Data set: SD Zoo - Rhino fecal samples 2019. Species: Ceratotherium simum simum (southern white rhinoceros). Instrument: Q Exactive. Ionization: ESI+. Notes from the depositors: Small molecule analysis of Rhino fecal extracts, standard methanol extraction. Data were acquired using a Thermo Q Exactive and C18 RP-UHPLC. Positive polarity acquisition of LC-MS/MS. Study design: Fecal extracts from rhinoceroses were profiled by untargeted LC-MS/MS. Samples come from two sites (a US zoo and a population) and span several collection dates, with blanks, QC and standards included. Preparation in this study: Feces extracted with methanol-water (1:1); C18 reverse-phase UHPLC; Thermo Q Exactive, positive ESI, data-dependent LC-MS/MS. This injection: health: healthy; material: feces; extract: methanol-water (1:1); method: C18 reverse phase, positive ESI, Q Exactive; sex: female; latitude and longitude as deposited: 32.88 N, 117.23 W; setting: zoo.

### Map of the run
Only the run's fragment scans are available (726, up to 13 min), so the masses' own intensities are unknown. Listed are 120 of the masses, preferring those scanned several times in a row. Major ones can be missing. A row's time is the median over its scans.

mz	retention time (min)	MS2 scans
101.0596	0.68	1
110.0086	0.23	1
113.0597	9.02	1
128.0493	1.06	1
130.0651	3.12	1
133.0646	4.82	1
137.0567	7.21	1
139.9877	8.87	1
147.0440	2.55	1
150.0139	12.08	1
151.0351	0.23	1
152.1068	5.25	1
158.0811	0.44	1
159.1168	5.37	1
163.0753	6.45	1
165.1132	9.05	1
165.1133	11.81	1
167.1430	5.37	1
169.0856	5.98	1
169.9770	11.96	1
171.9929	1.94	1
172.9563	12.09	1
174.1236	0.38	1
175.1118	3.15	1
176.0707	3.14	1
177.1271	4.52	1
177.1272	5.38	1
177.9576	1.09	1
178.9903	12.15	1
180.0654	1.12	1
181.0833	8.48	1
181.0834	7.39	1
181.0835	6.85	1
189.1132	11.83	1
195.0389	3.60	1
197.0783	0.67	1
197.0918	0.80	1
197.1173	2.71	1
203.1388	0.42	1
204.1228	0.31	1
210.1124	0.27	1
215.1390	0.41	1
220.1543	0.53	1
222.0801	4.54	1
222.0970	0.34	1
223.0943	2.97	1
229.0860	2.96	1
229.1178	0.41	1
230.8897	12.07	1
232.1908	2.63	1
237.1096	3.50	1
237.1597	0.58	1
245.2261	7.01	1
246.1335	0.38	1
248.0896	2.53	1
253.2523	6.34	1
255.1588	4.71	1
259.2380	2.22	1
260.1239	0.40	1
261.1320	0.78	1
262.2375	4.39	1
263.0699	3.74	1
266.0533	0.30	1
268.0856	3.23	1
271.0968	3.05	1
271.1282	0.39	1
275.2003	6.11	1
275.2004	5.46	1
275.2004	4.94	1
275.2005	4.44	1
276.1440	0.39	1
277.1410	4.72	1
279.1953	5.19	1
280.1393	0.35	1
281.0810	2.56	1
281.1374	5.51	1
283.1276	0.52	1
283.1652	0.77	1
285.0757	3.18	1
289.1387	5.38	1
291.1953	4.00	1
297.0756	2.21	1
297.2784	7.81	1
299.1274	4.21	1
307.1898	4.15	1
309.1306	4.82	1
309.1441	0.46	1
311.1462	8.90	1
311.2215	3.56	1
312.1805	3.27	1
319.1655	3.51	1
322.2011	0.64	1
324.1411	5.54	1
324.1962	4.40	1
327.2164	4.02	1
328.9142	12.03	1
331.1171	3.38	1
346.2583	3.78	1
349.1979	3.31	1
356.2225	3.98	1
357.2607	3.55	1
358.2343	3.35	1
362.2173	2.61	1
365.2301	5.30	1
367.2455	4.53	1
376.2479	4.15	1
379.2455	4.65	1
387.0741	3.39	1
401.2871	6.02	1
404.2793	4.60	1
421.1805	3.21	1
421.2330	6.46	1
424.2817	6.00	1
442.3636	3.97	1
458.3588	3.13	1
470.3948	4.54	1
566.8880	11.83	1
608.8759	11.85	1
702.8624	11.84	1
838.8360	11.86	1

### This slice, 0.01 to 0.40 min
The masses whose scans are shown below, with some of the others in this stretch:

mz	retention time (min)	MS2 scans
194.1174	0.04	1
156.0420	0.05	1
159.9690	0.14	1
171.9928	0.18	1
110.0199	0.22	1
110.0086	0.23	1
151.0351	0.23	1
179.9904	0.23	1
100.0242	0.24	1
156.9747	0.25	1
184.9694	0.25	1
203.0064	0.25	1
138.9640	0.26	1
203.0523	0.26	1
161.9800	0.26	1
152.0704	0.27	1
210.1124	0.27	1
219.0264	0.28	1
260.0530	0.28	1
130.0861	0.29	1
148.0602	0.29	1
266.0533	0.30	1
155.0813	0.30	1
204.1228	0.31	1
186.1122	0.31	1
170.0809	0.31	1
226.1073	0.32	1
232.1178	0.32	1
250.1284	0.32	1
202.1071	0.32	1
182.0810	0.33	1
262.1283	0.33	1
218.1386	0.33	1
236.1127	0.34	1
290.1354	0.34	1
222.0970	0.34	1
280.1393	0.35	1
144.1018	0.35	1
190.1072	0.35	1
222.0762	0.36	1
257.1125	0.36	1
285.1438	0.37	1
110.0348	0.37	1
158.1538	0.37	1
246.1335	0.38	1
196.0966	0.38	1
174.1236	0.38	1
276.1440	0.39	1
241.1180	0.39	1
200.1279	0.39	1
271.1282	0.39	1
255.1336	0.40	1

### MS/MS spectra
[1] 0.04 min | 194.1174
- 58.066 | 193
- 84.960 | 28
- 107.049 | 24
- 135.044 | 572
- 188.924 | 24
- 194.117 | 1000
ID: Tentatively (4-carboxyphenyl)methyl-trimethylazanium, C[N+](C)(C)Cc1ccc(C(=O)O)cc1 (C11H16NO2, [M]+).
Structure candidates for C11H16NO2 [M]+, most likely first:
(4-carboxyphenyl)methyl-trimethylazanium, C[N+](C)(C)Cc1ccc(C(=O)O)cc1: 57%
(3-carboxyphenyl)methyl-trimethylazanium, C[N+](C)(C)Cc1cccc(C(=O)O)c1: 6%
something else: 37%
Assigned peaks:
194.117 precursor
135.044 C8H7O2+
107.049 C7H7O+
58.066 C3H8N+

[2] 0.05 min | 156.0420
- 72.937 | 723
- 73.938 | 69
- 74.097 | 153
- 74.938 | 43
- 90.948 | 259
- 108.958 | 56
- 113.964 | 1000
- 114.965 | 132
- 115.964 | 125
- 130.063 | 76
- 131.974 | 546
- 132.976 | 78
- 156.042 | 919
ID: Reads as inorganic or metal-containing ion. A better scan would help confirm this.

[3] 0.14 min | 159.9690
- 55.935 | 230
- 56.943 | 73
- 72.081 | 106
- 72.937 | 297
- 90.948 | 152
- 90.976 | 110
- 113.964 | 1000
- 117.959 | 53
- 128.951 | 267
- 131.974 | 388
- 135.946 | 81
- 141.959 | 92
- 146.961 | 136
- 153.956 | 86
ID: Reads as inorganic or metal-containing ion.

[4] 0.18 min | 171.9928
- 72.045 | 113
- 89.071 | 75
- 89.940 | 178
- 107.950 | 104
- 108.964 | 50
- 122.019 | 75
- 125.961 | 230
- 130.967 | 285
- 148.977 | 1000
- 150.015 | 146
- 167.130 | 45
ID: Reads as inorganic or metal-containing ion.

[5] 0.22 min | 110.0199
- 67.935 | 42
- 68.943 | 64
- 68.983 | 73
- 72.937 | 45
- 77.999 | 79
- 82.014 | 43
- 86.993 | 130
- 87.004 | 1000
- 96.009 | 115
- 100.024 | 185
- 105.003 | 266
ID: Reads as inorganic or metal-containing ion.

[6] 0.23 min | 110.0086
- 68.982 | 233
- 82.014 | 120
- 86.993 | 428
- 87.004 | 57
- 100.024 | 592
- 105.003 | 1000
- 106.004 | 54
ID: Likely magnesium adduct ion: MgC3H4NO2+.

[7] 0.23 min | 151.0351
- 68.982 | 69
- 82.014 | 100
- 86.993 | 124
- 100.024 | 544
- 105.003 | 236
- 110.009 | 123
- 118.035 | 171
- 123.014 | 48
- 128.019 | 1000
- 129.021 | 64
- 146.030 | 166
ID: Likely magnesium adduct ion: MgC5H7N2O2+.

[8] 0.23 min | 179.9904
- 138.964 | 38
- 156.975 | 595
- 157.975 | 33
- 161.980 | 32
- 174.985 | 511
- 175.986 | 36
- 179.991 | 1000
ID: Reads as inorganic or metal-containing ion.

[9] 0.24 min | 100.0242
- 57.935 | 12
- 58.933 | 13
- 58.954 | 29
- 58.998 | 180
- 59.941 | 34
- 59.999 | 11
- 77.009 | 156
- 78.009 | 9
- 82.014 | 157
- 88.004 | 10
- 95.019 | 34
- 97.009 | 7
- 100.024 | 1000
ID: Likely magnesium adduct ion: MgC2H6NO2+.

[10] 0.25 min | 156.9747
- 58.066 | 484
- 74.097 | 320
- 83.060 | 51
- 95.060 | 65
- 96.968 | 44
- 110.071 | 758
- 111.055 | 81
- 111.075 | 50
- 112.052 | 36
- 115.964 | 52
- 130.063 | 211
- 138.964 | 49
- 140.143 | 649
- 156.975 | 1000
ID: No annotation.

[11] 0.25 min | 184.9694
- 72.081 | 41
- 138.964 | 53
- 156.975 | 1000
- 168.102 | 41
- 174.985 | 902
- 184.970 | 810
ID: Reads as inorganic or metal-containing ion.

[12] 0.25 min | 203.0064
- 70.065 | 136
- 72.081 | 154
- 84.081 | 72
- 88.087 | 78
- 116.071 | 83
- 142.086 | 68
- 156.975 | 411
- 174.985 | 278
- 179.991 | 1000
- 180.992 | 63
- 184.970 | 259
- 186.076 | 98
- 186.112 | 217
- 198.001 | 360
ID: Reads as inorganic or metal-containing ion. A better scan would help confirm this.

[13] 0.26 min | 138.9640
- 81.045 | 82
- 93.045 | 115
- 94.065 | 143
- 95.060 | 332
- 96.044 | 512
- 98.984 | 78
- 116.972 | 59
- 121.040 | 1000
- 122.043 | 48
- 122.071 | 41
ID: Not annotated.

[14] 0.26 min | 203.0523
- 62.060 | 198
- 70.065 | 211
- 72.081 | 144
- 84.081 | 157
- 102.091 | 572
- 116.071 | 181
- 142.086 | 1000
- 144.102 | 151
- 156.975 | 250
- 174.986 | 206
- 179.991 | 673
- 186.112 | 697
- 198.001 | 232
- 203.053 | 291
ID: Unknown.

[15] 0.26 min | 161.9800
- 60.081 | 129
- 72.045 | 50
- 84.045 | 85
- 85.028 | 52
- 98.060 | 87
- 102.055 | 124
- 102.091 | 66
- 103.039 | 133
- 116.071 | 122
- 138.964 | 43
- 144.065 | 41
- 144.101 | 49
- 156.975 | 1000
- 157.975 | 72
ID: Unknown.

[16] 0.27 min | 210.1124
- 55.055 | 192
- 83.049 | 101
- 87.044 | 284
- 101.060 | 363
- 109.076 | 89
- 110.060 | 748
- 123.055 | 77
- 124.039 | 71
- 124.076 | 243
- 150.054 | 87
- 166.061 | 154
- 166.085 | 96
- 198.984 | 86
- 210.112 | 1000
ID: C11H16NO3+; most likely C11H15NO3 as [M+H]+. No structure assigned.
Assigned peaks:
210.112 precursor
150.054 C8H8NO2+
124.076 C7H10NO+
124.039 C6H6NO2+
110.060 C6H8NO+
101.060 C5H9O2+
87.044 C4H7O2+
83.049 C5H7O+
55.055 C4H7+

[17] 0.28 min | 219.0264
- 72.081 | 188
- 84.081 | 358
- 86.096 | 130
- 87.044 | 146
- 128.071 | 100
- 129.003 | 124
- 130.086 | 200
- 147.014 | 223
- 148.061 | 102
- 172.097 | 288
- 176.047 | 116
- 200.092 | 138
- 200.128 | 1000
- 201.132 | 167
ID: Unknown.

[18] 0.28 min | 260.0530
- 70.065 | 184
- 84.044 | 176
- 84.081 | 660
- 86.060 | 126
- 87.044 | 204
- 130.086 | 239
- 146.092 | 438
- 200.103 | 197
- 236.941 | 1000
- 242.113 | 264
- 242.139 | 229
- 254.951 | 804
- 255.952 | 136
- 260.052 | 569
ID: The ion is C8H15KNO6+. This ion alone may not settle the call.

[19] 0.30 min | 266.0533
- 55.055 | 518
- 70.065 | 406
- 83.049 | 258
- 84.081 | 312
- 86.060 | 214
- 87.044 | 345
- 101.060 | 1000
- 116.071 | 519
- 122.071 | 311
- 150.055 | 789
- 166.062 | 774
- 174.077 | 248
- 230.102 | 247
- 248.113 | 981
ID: Tentative composition C9H13KN3O4+. A better scan would help confirm this.
Structure candidates for C9H13N3O4 [M+K]+, most likely first:
Deoxycytidine, N=c1ccn(C2CC(O)C(CO)O2)c(O)n1: 18%
something else: 82%
Assigned peaks:
166.062 C7H8N3O2+
150.055 C8H8NO2+
122.071 C6H8N3+
116.071 C5H10NO2+
101.060 C5H9O2+
87.044 C4H7O2+
86.060 C4H8NO+
84.081 C5H10N+
83.049 C5H7O+
70.065 C4H8N+
55.055 C4H7+

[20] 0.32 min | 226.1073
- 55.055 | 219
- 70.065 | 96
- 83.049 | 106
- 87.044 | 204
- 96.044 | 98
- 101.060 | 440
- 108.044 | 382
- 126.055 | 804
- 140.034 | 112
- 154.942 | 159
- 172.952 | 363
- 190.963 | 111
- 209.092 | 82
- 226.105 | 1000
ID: Candidate ion formulas, none certain: C11H16NO4+, score 0.78. If right, neutral C11H15NO4, [M+H]+. If C11H16NO4+: peaks explained: 140.034 C6H6NO3+, 126.055 C6H8NO2+, 108.044 C6H6NO+, 101.060 C5H9O2+, 96.044 C5H6NO+, 87.044 C4H7O2+, 83.049 C5H7O+, 70.065 C4H8N+, 55.055 C4H7+.

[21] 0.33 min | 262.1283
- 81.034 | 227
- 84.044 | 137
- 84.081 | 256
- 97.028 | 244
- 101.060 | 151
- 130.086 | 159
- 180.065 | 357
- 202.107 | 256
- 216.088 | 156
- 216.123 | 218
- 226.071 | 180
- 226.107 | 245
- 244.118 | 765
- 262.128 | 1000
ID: C11H20NO6+; most likely C11H19NO6 as [M+H]+. No structure assigned.
Assigned peaks:
262.128 precursor
244.118 C11H18NO5+
226.107 C11H16NO4+
216.123 C10H18NO4+
202.107 C9H16NO4+
180.065 C9H10NO3+
130.086 C6H12NO2+
101.060 C5H9O2+
97.028 C5H5O2+
84.081 C5H10N+
84.044 C4H6NO+
81.034 C5H5O+

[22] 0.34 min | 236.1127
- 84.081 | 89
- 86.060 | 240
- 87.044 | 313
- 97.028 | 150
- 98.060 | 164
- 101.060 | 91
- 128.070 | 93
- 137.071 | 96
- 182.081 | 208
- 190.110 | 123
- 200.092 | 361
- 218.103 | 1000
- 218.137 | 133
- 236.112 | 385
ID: C9H18NO6+; most likely C9H17NO6 as [M+H]+. No structure assigned.
Assigned peaks:
236.112 precursor
218.103 C9H16NO5+
200.092 C9H14NO4+
182.081 C9H12NO3+
128.070 C6H10NO2+
101.060 C5H9O2+
98.060 C5H8NO+
97.028 C5H5O2+
87.044 C4H7O2+
86.060 C4H8NO+
84.081 C5H10N+

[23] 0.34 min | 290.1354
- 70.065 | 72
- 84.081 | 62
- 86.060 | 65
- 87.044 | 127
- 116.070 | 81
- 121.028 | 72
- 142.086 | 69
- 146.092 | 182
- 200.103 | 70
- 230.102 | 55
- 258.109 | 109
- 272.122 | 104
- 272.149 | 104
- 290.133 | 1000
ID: Neutral losses: CH4O to 258.109. Small ions: 146.092 C5H12N3O2+, 142.086 C7H12NO2+, 116.070 C5H10NO2+, 87.044 C4H7O2+, 86.060 C4H8NO+, 84.081 C5H10N+, 70.065 C4H8N+. Possible markers: 84.081 (lysine or pipecolate immonium), 70.065 (proline immonium).

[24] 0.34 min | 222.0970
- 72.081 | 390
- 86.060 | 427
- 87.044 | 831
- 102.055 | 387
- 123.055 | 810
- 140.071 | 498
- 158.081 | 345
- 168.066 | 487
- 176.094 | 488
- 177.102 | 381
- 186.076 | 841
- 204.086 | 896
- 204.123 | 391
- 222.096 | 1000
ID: C8H16NO6+; most likely C8H15NO6 as [M+H]+. No structure assigned.
Assigned peaks:
222.096 precursor
204.086 C8H14NO5+
186.076 C8H12NO4+
168.066 C8H10NO3+
158.081 C7H12NO3+
140.071 C7H10NO2+
102.055 C4H8NO2+
87.044 C4H7O2+
86.060 C4H8NO+
72.081 C4H10N+

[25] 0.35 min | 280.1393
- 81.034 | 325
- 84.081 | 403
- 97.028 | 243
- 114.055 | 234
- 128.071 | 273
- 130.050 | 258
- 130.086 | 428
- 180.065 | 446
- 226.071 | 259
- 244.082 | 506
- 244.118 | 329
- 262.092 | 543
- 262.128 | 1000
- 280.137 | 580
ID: Neutral losses: H2O to 262.128, 2 H2O to 244.118. Small ions: 130.086 C6H12NO2+, 130.050 C5H8NO3+, 128.071 C6H10NO2+, 114.055 C5H8NO2+, 84.081 C5H10N+. Possible markers: 84.081 (lysine or pipecolate immonium).

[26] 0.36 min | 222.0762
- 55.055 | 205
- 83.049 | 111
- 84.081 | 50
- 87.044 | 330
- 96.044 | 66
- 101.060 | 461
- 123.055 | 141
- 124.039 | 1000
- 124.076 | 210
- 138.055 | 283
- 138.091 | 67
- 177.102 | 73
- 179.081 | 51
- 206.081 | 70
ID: Tentative composition C11H12NO4+.
Assigned peaks:
138.091 C8H12NO+
138.055 C7H8NO2+
124.076 C7H10NO+
124.039 C6H6NO2+
101.060 C5H9O2+
96.044 C5H6NO+
87.044 C4H7O2+
83.049 C5H7O+
55.055 C4H7+

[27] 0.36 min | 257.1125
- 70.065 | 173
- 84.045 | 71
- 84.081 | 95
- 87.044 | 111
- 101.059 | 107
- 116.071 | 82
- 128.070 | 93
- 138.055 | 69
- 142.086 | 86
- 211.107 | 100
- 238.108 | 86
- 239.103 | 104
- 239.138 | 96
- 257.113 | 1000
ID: Tentative composition C11H17N2O5+. A better scan would help confirm this.
Assigned peaks:
257.113 precursor
239.103 C11H15N2O4+
211.107 C10H15N2O3+
142.086 C7H12NO2+
138.055 C7H8NO2+
128.070 C6H10NO2+
116.071 C5H10NO2+
101.059 C5H9O2+
87.044 C4H7O2+
84.081 C5H10N+
84.045 C4H6NO+
70.065 C4H8N+

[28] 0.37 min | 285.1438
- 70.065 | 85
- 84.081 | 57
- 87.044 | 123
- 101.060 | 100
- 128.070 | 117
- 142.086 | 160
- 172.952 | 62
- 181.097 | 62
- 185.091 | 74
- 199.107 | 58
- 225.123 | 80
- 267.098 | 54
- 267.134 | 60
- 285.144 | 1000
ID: Tentative composition C13H21N2O5+. A better scan would help confirm this.
Assigned peaks:
285.144 precursor
267.134 C13H19N2O4+
225.123 C11H17N2O3+
199.107 C9H15N2O3+
185.091 C8H13N2O3+
181.097 C9H13N2O2+
142.086 C7H12NO2+
128.070 C6H10NO2+
101.060 C5H9O2+
87.044 C4H7O2+
84.081 C5H10N+
70.065 C4H8N+

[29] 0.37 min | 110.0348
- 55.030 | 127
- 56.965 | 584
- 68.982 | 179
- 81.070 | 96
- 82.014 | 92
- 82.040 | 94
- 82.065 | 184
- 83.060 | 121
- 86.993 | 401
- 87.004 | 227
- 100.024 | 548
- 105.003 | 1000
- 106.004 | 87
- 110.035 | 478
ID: The ion is C4H4N3O+. May be an in-source fragment. Much of the strong signal is not assigned to this ion.

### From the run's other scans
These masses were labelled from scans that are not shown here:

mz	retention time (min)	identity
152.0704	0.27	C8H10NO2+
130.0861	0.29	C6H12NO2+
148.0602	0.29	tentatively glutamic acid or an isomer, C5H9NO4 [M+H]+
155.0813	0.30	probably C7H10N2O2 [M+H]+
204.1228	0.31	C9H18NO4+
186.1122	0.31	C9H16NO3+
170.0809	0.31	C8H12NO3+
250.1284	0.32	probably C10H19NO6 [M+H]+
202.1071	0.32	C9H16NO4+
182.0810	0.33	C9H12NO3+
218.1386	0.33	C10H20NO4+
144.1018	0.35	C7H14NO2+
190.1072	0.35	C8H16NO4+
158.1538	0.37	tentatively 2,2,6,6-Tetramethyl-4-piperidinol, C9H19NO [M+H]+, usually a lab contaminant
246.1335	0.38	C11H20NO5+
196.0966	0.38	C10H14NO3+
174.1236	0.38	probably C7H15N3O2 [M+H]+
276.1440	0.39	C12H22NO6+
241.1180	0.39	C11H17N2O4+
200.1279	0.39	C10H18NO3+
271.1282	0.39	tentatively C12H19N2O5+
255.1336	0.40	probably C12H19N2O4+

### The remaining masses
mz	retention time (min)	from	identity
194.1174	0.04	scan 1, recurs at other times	tentatively (4-carboxyphenyl)methyl-trimethylazanium, C11H16NO2 [M]+, usually a lab contaminant (perhaps background, or a peak's tail)
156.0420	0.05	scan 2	probably an inorganic or metal-containing ion
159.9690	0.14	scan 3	probably an inorganic or metal-containing ion
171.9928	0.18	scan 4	probably an inorganic or metal-containing ion
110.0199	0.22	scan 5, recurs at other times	probably an inorganic or metal-containing ion (perhaps background, or a peak's tail)
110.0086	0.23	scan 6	probably a magnesium adduct ion
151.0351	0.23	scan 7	probably a magnesium adduct ion
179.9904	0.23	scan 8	probably an inorganic or metal-containing ion
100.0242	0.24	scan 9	probably a magnesium adduct ion
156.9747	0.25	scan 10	not assigned
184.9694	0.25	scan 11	probably an inorganic or metal-containing ion
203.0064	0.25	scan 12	probably an inorganic or metal-containing ion
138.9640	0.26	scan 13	not assigned
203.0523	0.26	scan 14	not assigned
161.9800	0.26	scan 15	not assigned
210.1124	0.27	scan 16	probably C11H15NO3 [M+H]+
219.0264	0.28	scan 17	not assigned
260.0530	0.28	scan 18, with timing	probably [M+K]+ of the molecule that gives 222.0970 (C8H15NO6)
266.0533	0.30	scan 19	tentatively C9H13KN3O4+
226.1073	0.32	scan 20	not assigned
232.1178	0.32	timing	probably [M+H-H2O]+ of the molecule that gives 250.1284 (C10H19NO6)
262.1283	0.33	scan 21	probably C11H19NO6 [M+H]+
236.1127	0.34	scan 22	probably C9H17NO6 [M+H]+
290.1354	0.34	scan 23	not assigned
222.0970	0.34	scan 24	probably C8H15NO6 [M+H]+
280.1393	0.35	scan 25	not assigned
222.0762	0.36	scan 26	tentatively C11H12NO4+
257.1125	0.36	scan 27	tentatively C11H17N2O5+
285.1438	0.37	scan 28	tentatively C13H21N2O5+
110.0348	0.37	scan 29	probably C4H4N3O+ (the spectrum may be mixed)

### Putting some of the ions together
- At 0.32 min, 2 masses probably come from one molecule, C10H19NO6: 250.1284 [M+H]+ and 232.1178 [M+H-H2O]+.
- At 0.34 min, 2 masses probably come from one molecule, C8H15NO6: 222.0970 [M+H]+ and 260.0530 [M+K]+.